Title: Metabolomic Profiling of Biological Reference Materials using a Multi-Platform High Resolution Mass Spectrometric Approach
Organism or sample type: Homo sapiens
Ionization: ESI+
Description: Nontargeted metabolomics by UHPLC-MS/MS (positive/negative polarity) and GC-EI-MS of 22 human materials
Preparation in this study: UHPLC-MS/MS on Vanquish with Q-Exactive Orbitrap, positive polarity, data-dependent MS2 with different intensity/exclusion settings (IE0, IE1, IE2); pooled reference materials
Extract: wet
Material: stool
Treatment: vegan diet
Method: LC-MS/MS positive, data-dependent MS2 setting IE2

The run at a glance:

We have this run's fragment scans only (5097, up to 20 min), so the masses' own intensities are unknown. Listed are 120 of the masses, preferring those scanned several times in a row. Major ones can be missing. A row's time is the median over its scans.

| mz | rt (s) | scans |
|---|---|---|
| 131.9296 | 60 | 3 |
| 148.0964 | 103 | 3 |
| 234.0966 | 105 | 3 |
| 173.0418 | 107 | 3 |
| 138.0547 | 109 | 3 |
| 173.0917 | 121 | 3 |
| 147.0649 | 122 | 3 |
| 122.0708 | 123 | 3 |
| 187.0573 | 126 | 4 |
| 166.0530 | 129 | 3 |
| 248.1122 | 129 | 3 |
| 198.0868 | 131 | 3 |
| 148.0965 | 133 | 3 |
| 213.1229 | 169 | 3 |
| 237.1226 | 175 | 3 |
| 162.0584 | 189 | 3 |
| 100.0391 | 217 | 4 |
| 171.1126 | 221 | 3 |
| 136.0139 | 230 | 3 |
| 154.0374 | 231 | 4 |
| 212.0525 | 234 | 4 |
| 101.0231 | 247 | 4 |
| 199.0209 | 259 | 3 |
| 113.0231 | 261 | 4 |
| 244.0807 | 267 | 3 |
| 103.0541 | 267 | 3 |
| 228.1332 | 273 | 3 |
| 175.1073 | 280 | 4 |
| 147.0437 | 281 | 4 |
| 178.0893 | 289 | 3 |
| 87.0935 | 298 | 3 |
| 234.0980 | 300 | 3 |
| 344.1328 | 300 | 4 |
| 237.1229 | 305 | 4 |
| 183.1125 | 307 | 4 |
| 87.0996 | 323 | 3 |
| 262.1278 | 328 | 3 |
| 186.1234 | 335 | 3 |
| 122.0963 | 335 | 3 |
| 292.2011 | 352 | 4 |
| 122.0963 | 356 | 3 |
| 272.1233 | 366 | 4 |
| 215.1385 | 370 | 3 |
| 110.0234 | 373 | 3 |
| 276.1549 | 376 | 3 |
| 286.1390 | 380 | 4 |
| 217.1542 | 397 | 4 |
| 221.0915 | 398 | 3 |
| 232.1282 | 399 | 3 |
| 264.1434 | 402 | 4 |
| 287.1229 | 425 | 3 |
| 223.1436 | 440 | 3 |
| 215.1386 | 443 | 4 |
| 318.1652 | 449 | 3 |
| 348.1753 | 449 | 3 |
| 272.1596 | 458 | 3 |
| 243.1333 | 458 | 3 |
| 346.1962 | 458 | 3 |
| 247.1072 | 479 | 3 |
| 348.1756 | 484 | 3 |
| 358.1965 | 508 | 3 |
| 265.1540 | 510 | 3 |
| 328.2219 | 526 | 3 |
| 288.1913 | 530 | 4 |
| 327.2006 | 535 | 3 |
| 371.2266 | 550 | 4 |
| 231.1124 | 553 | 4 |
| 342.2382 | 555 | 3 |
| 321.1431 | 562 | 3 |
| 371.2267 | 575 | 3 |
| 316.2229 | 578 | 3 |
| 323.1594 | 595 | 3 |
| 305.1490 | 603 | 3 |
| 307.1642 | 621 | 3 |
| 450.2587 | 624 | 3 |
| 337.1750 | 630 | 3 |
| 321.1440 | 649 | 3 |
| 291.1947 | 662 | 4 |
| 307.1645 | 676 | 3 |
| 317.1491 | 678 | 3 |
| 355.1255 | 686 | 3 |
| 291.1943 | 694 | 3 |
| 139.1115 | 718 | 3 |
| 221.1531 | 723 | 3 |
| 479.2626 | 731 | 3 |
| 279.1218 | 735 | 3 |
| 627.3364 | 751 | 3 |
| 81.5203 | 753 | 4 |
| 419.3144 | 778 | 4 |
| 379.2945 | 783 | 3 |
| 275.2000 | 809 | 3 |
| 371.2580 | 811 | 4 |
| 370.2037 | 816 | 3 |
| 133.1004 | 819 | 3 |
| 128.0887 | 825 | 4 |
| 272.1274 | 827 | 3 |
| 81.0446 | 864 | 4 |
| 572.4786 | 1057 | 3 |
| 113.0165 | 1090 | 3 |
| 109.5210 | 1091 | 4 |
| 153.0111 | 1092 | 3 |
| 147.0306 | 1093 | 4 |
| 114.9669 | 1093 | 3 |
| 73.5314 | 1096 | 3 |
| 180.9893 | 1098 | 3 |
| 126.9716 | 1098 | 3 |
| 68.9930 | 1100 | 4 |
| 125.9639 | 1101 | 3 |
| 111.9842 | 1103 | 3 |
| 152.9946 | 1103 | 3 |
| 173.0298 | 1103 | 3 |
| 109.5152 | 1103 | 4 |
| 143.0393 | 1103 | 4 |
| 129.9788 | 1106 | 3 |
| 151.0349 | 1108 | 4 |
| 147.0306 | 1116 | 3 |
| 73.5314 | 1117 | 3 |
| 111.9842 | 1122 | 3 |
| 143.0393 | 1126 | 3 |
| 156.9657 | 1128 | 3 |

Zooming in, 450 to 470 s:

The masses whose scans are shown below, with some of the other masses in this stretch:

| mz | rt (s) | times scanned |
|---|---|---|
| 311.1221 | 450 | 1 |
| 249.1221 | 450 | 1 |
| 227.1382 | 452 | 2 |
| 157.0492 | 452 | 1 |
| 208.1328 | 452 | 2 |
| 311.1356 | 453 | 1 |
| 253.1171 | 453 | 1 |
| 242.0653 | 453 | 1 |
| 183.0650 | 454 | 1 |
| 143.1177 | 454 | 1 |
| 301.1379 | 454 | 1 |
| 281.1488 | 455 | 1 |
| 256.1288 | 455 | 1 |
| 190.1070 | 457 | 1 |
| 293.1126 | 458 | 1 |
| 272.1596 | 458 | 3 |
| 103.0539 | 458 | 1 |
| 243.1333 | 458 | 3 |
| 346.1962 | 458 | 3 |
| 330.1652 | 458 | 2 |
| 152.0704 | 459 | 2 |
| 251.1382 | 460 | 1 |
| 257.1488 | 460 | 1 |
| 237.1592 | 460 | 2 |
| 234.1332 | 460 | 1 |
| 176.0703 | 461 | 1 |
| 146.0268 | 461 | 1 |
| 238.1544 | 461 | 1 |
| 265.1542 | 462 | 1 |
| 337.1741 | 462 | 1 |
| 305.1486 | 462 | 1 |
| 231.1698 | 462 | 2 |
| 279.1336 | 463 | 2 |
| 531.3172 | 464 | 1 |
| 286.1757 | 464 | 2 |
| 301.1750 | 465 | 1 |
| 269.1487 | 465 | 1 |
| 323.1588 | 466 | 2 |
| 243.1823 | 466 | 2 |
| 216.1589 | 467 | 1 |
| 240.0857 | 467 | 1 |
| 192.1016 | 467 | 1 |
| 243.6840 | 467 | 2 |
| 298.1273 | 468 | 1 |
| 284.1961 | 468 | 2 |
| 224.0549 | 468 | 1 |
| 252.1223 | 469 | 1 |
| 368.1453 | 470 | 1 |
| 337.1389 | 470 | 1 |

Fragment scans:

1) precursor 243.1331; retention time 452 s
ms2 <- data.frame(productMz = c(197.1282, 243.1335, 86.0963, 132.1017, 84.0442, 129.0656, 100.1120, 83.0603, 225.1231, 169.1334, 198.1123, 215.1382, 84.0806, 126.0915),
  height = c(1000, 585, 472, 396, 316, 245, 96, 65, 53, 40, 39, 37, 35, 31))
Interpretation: C11H19N2O4+; most likely C11H18N2O4 as [M+H]+. No structure assigned. Estimated probability 0.82. Likely class: Carboxylic acids and derivatives.
Ranked candidates for C11H18N2O4 [M+H]+:
  3-(5-butan-2-yl-3,6-dioxopiperazin-2-yl)propanoic acid, CCC(C)C1NC(=O)C(CCC(=O)O)NC1=O 0.04
  PyroglutamylIsoleucine, CCC(C)C(NC(=O)C1CCC(=O)N1)C(=O)O 0.04
  Pyroglutamylleucine, CC(C)CC(NC(=O)C1CCC(=O)N1)C(=O)O 0.04
  other 0.88
Peak formulas, by exact mass:
  83.0603 C4H7N2+ (loss of C7H12O4)
  84.0442 C4H6NO+ (loss of C7H13NO3)
  86.0963 C5H12N+ (loss of C6H7NO4)
  100.1120 C6H14N+ (loss of C5H5NO4)
  129.0656 C5H9N2O2+ (loss of C6H10O2)
  132.1017 C6H14NO2+ (loss of C5H5NO2)
  197.1282 C10H17N2O2+ (loss of CH2O2)
  225.1231 C11H17N2O3+ (loss of H2O)
  243.1335 C11H19N2O4+ precursor

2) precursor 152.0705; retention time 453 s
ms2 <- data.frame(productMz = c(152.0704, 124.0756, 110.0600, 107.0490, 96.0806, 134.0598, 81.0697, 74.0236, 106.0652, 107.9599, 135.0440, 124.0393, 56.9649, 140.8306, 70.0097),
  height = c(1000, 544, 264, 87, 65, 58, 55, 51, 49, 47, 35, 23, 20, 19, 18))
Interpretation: Composition C8H10NO2+; not identified further. Estimated probability 1.00.
Peak formulas, by exact mass:
  74.0236 C2H4NO2+ (loss of C6H6)
  81.0697 C6H9+ (loss of C2HNO2)
  96.0806 C6H10N+ (loss of C2O2)
  106.0652 C7H8N+ (loss of CH2O2)
  107.0490 C7H7O+ (loss of CH3NO)
  110.0600 C6H8NO+ (loss of C2H2O)
  124.0393 C6H6NO2+ (loss of C2H4)
  124.0756 C7H10NO+ (loss of CO)
  134.0598 C8H8NO+ (loss of H2O)
  135.0440 C8H7O2+ (loss of NH3)
  152.0704 C8H10NO2+ precursor

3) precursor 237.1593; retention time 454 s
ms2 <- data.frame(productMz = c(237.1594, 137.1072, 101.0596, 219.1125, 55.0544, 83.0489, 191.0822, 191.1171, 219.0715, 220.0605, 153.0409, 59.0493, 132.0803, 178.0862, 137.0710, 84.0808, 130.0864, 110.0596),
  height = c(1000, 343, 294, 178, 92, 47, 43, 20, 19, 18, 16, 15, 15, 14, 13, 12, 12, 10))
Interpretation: Composition C13H21N2O2+; not identified further. Estimated probability 0.98.
Peak formulas, by exact mass:
  55.0544 C4H7+ (loss of C9H14N2O2)
  59.0493 C3H7O+ (loss of C10H14N2O)
  83.0489 C5H7O+ (loss of C8H14N2O)
  101.0596 C5H9O2+ (loss of C8H12N2)
  132.0803 C9H10N+ (loss of C4H11NO2)
  137.1072 C8H13N2+ (loss of C5H8O2)
  178.0862 C10H12NO2+ (loss of C3H9N)
  191.1171 C11H15N2O+ (loss of C2H6O)
  237.1594 C13H21N2O2+ precursor

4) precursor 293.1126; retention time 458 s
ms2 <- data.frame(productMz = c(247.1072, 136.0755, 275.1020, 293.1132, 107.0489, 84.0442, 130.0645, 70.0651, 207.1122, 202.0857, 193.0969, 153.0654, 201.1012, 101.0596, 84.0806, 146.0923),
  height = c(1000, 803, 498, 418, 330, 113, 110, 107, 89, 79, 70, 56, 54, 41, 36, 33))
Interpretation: C14H17N2O5+; most likely C14H16N2O5 as [M+H]+. No structure assigned. Estimated probability 0.94.
Ranked candidates:
  O=C(O)CCC1NC(=O)C(Cc2ccc(O)cc2)NC1=O as [M+H]+ (in silico) 0.16
  alpha-Glutamyl-Tyrosine, NC(CCC(=O)O)C(=O)NC(Cc1ccc(O)cc1)C(=O)O as [M+H-H2O]+ 0.05
  other 0.79
Peak formulas, by exact mass:
  70.0651 C4H8N+
  84.0442 C4H6NO+
  101.0596 C5H9O2+ (loss of C9H8N2O3)
  107.0489 C7H7O+ (loss of C7H10N2O4)
  130.0645 C9H8N+ (loss of C5H9NO5)
  136.0755 C8H10NO+ (loss of C6H7NO4)
  153.0654 C7H9N2O2+ (loss of C7H8O3)
  193.0969 C10H13N2O2+ (loss of C4H4O3)
  201.1012 C12H13N2O+ (loss of C2H4O4)
  202.0857 C12H12NO2+ (loss of C2H5NO3)
  207.1122 C11H15N2O2+ (loss of C3H2O3)
  247.1072 C13H15N2O3+ (loss of CH2O2)
  275.1020 C14H15N2O4+ (loss of H2O)
  293.1132 C14H17N2O5+ precursor

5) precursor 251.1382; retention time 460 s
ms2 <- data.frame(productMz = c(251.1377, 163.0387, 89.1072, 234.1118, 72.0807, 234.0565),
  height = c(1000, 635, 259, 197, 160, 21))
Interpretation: C13H18N2O3, [M+H]+: Caffeoyl putrescin or an isomer (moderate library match). NCCCCNC(=O)C=Cc1ccc(O)c(O)c1.
Peak formulas, by exact mass:
  72.0807 C4H10N+ (loss of C9H9NO3)
  89.1072 C4H13N2+ (loss of C9H6O3)
  163.0387 C9H7O3+ (loss of C4H12N2)
  234.1118 C13H16NO3+ (loss of NH3)
  251.1377 C13H19N2O3+ precursor

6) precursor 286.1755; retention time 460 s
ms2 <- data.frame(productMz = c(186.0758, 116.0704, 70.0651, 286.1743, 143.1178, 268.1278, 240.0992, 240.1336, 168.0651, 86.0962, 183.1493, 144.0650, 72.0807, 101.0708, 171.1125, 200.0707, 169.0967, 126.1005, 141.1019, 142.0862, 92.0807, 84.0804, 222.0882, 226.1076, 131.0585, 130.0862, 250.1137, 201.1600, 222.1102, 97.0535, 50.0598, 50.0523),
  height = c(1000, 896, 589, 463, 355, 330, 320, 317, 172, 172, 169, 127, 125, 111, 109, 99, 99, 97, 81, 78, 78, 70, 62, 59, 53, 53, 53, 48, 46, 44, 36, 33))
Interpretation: C13H24N3O4+; most likely C13H23N3O4 as [M+H]+. No structure assigned. Estimated probability 0.99.
Ranked candidates for C13H23N3O4 [M+H]+:
  Ala-Val-Pro, CC(N)C(=O)NC(C(=O)N1CCCC1C(=O)O)C(C)C 0.06
  Gly-Leu-Pro, CC(C)CC(NC(=O)CN)C(=O)N1CCCC1C(=O)O 0.05
  CC(C)CC(N)C(=O)NCC(=O)N1CCCC1C(=O)O 0.04
  other 0.85
Peak formulas, by exact mass:
  70.0651 C4H8N+
  72.0807 C4H10N+
  84.0804 C5H10N+
  86.0962 C5H12N+
  101.0708 C4H9N2O+ (loss of C9H15NO3)
  116.0704 C5H10NO2+ (loss of C8H14N2O2)
  130.0862 C6H12NO2+ (loss of C7H12N2O2)
  141.1019 C7H13N2O+ (loss of C6H11NO3)
  142.0862 C7H12NO2+ (loss of C6H12N2O2)
  143.1178 C7H15N2O+ (loss of C6H9NO3)
  144.0650 C6H10NO3+ (loss of C7H14N2O)
  168.0651 C8H10NO3+ (loss of C5H14N2O)
  169.0967 C8H13N2O2+ (loss of C5H11NO2)
  171.1125 C8H15N2O2+ (loss of C5H9NO2)
  183.1493 C10H19N2O+ (loss of C3H5NO3)
  186.0758 C8H12NO4+ (loss of C5H12N2)
  201.1600 C10H21N2O2+ (loss of C3H3NO2)
  226.1076 C11H16NO4+ (loss of C2H8N2)
  240.1336 C11H18N3O3+ (loss of C2H6O)
  286.1743 C13H24N3O4+ precursor

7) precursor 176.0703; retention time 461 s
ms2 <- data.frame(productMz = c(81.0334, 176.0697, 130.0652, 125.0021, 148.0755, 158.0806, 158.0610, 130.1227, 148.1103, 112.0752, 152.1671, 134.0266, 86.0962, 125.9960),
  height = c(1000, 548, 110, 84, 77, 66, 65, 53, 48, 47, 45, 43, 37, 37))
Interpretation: C10H10NO2+; most likely C10H9NO2 as [M+H]+. No structure assigned. This scan alone may not settle the call. Estimated probability 0.73.
Ranked candidates for C10H9NO2 [M+H]+:
  O=Cc1cccn1Cc1ccco1 0.41
  other 0.59
Peak formulas, by exact mass:
  81.0334 C5H5O+ (loss of C5H5NO)
  130.0652 C9H8N+ (loss of CH2O2)
  148.0755 C9H10NO+ (loss of CO)
  176.0697 C10H10NO2+ precursor

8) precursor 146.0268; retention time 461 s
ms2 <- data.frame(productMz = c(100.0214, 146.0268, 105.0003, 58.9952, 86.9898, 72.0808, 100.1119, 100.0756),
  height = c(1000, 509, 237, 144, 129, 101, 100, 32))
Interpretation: C5H8NO2S+; most likely C5H7NO2S as [M+H]+. No structure assigned. Estimated probability 0.89.
Ranked candidates for C5H7NO2S [M+H]+:
  2-methyl-4,5-dihydro-1,3-thiazole-4-carboxylic acid, CC1=NC(C(=O)O)CS1 0.31
  2-methyl-4,5-dihydro-1,3-thiazole-5-carboxylic acid, CC1=NCC(C(=O)O)S1 0.08
  3,6-dihydro-2H-1,4-thiazine-3-carboxylic acid, O=C(O)C1CSCC=N1 0.05
  2-methyl-5H-1,3-thiazole-2-carboxylic acid, CC1(C(=O)O)N=CCS1 0.05
  other 0.51
Peak formulas, by exact mass:
  58.9952 C2H3S+ (loss of C3H5NO2)
  86.9898 C3H3OS+ (loss of C2H5NO)
  100.0214 C4H6NS+ (loss of CH2O2)
  105.0003 C3H5O2S+ (loss of C2H3N)
  146.0268 C5H8NO2S+ precursor

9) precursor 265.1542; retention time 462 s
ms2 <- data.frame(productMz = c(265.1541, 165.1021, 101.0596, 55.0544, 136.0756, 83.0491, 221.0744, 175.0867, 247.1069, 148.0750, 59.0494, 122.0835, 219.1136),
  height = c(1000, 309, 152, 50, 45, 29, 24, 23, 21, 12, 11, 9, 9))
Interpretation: Composition C14H21N2O3+; not identified further. Estimated probability 0.99.
Peak formulas, by exact mass:
  55.0544 C4H7+
  83.0491 C5H7O+ (loss of C9H14N2O2)
  101.0596 C5H9O2+ (loss of C9H12N2O)
  136.0756 C8H10NO+ (loss of C6H11NO2)
  165.1021 C9H13N2O+ (loss of C5H8O2)
  175.0867 C10H11N2O+ (loss of C4H10O2)
  265.1541 C14H21N2O3+ precursor

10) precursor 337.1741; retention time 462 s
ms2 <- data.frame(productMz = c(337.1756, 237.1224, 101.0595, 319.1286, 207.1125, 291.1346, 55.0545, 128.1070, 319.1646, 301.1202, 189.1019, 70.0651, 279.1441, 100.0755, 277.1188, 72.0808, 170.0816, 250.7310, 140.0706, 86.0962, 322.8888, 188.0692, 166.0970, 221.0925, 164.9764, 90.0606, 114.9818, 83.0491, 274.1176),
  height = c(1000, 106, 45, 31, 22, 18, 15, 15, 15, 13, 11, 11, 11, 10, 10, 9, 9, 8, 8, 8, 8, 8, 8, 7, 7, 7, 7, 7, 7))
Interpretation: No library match. Ranked ion formulas (unconfirmed): C17H25N2O5+ 0.62. The first would be C17H24N2O5 as [M+H]+. Under C17H25N2O5+: assigned product ions: 319.1646 C17H23N2O4+, 291.1346 C15H19N2O4+, 277.1188 C14H17N2O4+, 237.1224 C12H17N2O3+, 221.0925 C11H13N2O3+, 207.1125 C11H15N2O2+, 189.1019 C11H13N2O+, 170.0816 C8H12NO3+, 140.0706 C7H10NO2+, 128.1070 C7H14NO+, 101.0595 C5H9O2+, 100.0755 C5H10NO+, 86.0962 C5H12N+, 83.0491 C5H7O+, 72.0808 C4H10N+, 70.0651 C4H8N+, 55.0545 C4H7+. Losses from the precursor: H2O to 319.1646.

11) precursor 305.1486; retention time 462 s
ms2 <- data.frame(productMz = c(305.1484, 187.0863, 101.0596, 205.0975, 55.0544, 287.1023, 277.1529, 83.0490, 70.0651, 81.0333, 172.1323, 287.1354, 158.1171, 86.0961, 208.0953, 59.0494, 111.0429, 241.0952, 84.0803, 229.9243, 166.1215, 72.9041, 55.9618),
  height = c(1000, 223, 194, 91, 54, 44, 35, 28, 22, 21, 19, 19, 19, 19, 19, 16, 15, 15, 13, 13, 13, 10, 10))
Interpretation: Ion formula probably C16H21N2O4+. Estimated probability 0.82.
Peak formulas, by exact mass:
  55.0544 C4H7+
  59.0494 C3H7O+
  70.0651 C4H8N+
  81.0333 C5H5O+
  83.0490 C5H7O+
  84.0803 C5H10N+
  86.0961 C5H12N+
  101.0596 C5H9O2+
  158.1171 C8H16NO2+ (loss of C8H5NO2)
  166.1215 C10H16NO+ (loss of C6H5NO3)
  187.0863 C11H11N2O+ (loss of C5H10O3)
  205.0975 C11H13N2O2+ (loss of C5H8O2)
  305.1484 C16H21N2O4+ precursor

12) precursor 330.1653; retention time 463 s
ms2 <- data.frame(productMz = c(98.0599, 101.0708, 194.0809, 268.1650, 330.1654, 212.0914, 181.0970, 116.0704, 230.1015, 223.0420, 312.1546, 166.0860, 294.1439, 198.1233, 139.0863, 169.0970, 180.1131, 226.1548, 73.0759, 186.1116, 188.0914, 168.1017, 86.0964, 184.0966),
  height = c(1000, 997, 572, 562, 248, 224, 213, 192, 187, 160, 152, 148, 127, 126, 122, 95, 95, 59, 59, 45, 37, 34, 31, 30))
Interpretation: Ion formula probably C14H24N3O6+. Estimated probability 0.56.
Peak formulas, by exact mass:
  73.0759 C3H9N2+
  98.0599 C5H8NO+
  101.0708 C4H9N2O+
  116.0704 C5H10NO2+
  139.0863 C7H11N2O+ (loss of C7H13NO5)
  166.0860 C9H12NO2+ (loss of C5H12N2O4)
  169.0970 C8H13N2O2+ (loss of C6H11NO4)
  180.1131 C9H14N3O+ (loss of C5H10O5)
  181.0970 C9H13N2O2+ (loss of C5H11NO4)
  186.1116 C9H16NO3+ (loss of C5H8N2O3)
  194.0809 C10H12NO3+ (loss of C4H12N2O3)
  198.1233 C9H16N3O2+ (loss of C5H8O4)
  212.0914 C10H14NO4+ (loss of C4H10N2O2)
  226.1548 C11H20N3O2+ (loss of C3H4O4)
  230.1015 C10H16NO5+ (loss of C4H8N2O)
  268.1650 C13H22N3O3+ (loss of CH2O3)
  294.1439 C14H20N3O4+ (loss of 2 H2O)
  312.1546 C14H22N3O5+ (loss of H2O)
  330.1654 C14H24N3O6+ precursor

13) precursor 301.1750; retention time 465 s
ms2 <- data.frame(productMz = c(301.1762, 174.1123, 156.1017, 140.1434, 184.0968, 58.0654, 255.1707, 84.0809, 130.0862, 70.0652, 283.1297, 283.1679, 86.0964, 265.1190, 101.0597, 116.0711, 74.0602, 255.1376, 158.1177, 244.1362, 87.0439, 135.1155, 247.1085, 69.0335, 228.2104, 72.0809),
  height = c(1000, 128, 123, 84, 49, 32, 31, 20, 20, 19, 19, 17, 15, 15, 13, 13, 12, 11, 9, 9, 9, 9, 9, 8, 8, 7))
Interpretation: C14H25N2O5+; most likely C14H24N2O5 as [M+H]+. No structure assigned. Estimated probability 0.84.
Peak formulas, by exact mass:
  58.0654 C3H8N+
  69.0335 C4H5O+
  70.0652 C4H8N+
  72.0809 C4H10N+
  74.0602 C3H8NO+
  84.0809 C5H10N+
  86.0964 C5H12N+
  87.0439 C4H7O2+
  101.0597 C5H9O2+
  116.0711 C5H10NO2+ (loss of C9H15NO3)
  130.0862 C6H12NO2+ (loss of C8H13NO3)
  140.1434 C9H18N+ (loss of C5H7NO5)
  156.1017 C8H14NO2+ (loss of C6H11NO3)
  158.1177 C8H16NO2+ (loss of C6H9NO3)
  174.1123 C8H16NO3+ (loss of C6H9NO2)
  184.0968 C9H14NO3+ (loss of C5H11NO2)
  255.1707 C13H23N2O3+ (loss of CH2O2)
  301.1762 C14H25N2O5+ precursor

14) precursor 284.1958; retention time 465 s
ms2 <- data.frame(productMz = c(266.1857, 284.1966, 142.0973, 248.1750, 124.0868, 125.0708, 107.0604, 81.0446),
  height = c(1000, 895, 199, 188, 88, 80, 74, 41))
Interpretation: C14H26N3O3+; most likely C14H25N3O3 as [M+H]+. No structure assigned. Estimated probability 0.97.
Ranked candidates for C14H25N3O3 [M+H]+:
  CCCCCC(O)CC(=O)NC(CO)Cc1cnc[nH]1 (in silico) 0.07
  CCC(O)CCCCC(=O)NC(CO)Cc1cnc[nH]1 (in silico) 0.03
  O=C(CCCCCCCO)NC(CO)Cc1cnc[nH]1 (in silico) 0.03
  other 0.87
Peak formulas, by exact mass:
  81.0446 C4H5N2+
  107.0604 C6H7N2+ (loss of C8H19NO3)
  124.0868 C6H10N3+ (loss of C8H16O3)
  125.0708 C6H9N2O+ (loss of C8H17NO2)
  142.0973 C6H12N3O+ (loss of C8H14O2)
  248.1750 C14H22N3O+ (loss of 2 H2O)
  266.1857 C14H24N3O2+ (loss of H2O)
  284.1966 C14H26N3O3+ precursor

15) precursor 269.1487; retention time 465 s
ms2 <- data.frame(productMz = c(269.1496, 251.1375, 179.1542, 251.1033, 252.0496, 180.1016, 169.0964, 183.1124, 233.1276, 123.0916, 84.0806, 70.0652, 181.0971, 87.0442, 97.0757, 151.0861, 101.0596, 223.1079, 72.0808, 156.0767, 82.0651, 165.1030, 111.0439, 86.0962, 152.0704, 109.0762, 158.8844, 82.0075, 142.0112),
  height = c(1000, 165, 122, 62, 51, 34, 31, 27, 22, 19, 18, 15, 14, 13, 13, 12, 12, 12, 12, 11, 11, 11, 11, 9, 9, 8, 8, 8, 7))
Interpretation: Ion formula probably C13H21N2O4+.

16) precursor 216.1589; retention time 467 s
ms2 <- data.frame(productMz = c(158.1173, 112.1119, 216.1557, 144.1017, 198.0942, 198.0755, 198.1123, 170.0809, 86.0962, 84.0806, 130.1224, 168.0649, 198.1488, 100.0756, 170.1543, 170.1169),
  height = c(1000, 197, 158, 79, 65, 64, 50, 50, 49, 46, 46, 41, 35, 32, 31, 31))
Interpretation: C11H22NO3+; most likely C11H21NO3 as [M+H]+. No structure assigned. Estimated probability 0.92. Likely class: Carboxylic acids and derivatives.
Ranked candidates for C11H21NO3 [M+H]+:
  CCC(C)C(NC(C)CC(C)=O)C(=O)O 0.35
  CC(=O)CC(C)NC(CC(C)C)C(=O)O 0.03
  other 0.62
Peak formulas, by exact mass:
  84.0806 C5H10N+ (loss of C6H12O3)
  86.0962 C5H12N+ (loss of C6H10O3)
  112.1119 C7H14N+ (loss of C4H8O3)
  130.1224 C7H16NO+ (loss of C4H6O2)
  144.1017 C7H14NO2+ (loss of C4H8O)
  158.1173 C8H16NO2+ (loss of C3H6O)

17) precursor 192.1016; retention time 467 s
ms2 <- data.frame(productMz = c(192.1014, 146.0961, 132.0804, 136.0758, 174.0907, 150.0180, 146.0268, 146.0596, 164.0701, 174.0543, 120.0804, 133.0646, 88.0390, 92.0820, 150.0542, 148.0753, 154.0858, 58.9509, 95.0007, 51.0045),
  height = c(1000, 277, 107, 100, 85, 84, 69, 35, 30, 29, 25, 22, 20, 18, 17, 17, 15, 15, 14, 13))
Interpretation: Composition C11H14NO2+; not identified further. Estimated probability 0.98.
Peak formulas, by exact mass:
  88.0390 C3H6NO2+ (loss of C8H8)
  120.0804 C8H10N+ (loss of C3H4O2)
  132.0804 C9H10N+ (loss of C2H4O2)
  133.0646 C9H9O+ (loss of C2H5NO)
  136.0758 C8H10NO+ (loss of C3H4O)
  146.0596 C9H8NO+ (loss of C2H6O)
  146.0961 C10H12N+ (loss of CH2O2)
  148.0753 C9H10NO+ (loss of C2H4O)
  150.0542 C8H8NO2+ (loss of C3H6)
  154.0858 C8H12NO2+ (loss of C3H2)
  164.0701 C9H10NO2+ (loss of C2H4)
  174.0907 C11H12NO+ (loss of H2O)
  192.1014 C11H14NO2+ precursor

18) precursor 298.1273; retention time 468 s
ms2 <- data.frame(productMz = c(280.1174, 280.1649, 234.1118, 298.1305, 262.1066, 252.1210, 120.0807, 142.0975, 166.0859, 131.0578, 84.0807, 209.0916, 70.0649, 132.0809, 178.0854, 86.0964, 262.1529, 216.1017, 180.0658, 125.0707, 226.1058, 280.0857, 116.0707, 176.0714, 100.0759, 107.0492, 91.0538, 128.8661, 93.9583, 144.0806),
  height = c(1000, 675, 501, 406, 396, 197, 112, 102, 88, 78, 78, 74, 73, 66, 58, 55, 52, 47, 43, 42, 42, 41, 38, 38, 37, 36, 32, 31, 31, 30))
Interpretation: C14H20NO6+; most likely C14H19NO6 as [M+H]+. No structure assigned. Estimated probability 0.89.
Ranked candidates for C14H19NO6 [M+H]+:
  O=C(O)C(Cc1ccccc1)NCC1(O)OCC(O)C1O 0.08
  O=C(O)C(Cc1ccccc1)NCC(=O)C(O)C(O)CO 0.06
  other 0.86
Peak formulas, by exact mass:
  70.0649 C4H8N+
  84.0807 C5H10N+
  86.0964 C5H12N+
  120.0807 C8H10N+ (loss of C6H10O6)
  132.0809 C9H10N+ (loss of C5H10O6)
  166.0859 C9H12NO2+ (loss of C5H8O4)
  178.0854 C10H12NO2+ (loss of C4H8O4)
  180.0658 C9H10NO3+ (loss of C5H10O3)
  216.1017 C13H14NO2+
  234.1118 C13H16NO3+ (loss of CH2O2 + H2O)
  262.1066 C14H16NO4+ (loss of 2 H2O)
  280.1174 C14H18NO5+ (loss of H2O)
  298.1305 C14H20NO6+ precursor

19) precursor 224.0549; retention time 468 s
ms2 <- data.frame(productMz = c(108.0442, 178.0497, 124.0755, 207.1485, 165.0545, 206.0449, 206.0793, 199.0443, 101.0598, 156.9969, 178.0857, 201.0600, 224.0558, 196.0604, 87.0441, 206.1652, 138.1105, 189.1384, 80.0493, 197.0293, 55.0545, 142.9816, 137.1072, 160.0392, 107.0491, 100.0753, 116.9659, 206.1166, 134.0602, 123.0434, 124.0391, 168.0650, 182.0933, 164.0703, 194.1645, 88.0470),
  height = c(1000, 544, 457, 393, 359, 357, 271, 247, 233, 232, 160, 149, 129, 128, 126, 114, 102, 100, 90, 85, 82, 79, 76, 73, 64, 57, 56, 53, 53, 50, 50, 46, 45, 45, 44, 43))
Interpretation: Composition C10H10NO5+; not identified further. Estimated probability 0.98.
Peak formulas, by exact mass:
  55.0545 C4H7+ (loss of C6H3NO5)
  80.0493 C5H6N+ (loss of C5H4O5)
  87.0441 C4H7O2+ (loss of C6H3NO3)
  107.0491 C7H7O+ (loss of C3H3NO4)
  108.0442 C6H6NO+ (loss of C4H4O4)
  123.0434 C7H7O2+ (loss of C3H3NO3)
  124.0391 C6H6NO2+ (loss of C4H4O3)
  124.0755 C7H10NO+ (loss of C3O4)
  134.0602 C8H8NO+ (loss of C2H2O4)
  160.0392 C9H6NO2+ (loss of CH2O2 + H2O)
  165.0545 C9H9O3+ (loss of CHNO2)
  168.0650 C8H10NO3+ (loss of C2O2)
  178.0497 C9H8NO3+ (loss of CH2O2)
  196.0604 C9H10NO4+ (loss of CO)
  206.0449 C10H8NO4+ (loss of H2O)
  224.0558 C10H10NO5+ precursor

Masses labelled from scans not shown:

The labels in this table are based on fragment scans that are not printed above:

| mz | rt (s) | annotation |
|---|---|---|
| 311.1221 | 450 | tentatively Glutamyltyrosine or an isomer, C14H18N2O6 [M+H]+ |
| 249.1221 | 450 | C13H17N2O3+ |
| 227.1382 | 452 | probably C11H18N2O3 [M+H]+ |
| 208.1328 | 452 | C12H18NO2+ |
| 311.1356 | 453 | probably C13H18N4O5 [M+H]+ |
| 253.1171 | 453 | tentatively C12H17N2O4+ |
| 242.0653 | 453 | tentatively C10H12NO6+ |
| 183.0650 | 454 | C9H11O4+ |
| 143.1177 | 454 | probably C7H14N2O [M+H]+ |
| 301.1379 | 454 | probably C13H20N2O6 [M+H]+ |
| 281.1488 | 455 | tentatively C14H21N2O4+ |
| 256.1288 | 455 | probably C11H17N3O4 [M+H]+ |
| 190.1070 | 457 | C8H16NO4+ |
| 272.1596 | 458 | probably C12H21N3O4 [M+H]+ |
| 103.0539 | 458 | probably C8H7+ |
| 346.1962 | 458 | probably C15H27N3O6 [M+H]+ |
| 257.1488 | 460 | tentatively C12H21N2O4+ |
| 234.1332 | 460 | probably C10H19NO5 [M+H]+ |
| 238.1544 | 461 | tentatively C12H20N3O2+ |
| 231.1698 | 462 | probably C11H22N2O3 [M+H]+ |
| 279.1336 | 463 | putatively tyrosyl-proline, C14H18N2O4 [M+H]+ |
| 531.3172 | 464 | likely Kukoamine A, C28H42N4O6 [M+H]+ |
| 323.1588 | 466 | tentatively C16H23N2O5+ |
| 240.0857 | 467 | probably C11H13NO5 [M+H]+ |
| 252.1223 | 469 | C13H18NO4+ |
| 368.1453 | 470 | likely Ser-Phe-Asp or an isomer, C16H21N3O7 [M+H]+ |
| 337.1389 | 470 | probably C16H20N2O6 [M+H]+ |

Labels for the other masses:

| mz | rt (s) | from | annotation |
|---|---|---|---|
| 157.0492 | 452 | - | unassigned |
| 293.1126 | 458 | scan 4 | probably C14H16N2O5 [M+H]+ |
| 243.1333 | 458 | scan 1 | probably C11H18N2O4 [M+H]+ |
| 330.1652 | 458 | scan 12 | tentatively C14H24N3O6+ |
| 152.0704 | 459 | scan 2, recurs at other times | C8H10NO2+ (perhaps background, or a peak's tail) |
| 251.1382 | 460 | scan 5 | tentatively Caffeoyl putrescin or an isomer, C13H18N2O3 [M+H]+ |
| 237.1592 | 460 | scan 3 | C13H21N2O2+ |
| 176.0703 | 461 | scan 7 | probably C10H9NO2 [M+H]+ |
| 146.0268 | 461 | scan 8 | probably C5H7NO2S [M+H]+ |
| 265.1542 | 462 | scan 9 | C14H21N2O3+ |
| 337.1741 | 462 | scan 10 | unassigned |
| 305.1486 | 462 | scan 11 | tentatively C16H21N2O4+ |
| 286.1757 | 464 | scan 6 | probably C13H23N3O4 [M+H]+ |
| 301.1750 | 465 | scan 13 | probably C14H24N2O5 [M+H]+ |
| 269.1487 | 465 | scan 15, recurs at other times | tentatively C13H21N2O4+ (perhaps background, or a peak's tail) |
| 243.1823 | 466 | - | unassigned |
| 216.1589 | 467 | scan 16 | probably C11H21NO3 [M+H]+ |
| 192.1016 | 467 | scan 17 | C11H14NO2+ |
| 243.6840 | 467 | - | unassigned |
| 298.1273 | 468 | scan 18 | probably C14H19NO6 [M+H]+ |
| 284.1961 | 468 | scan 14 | probably C14H25N3O3 [M+H]+ |
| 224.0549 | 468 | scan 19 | C10H10NO5+ |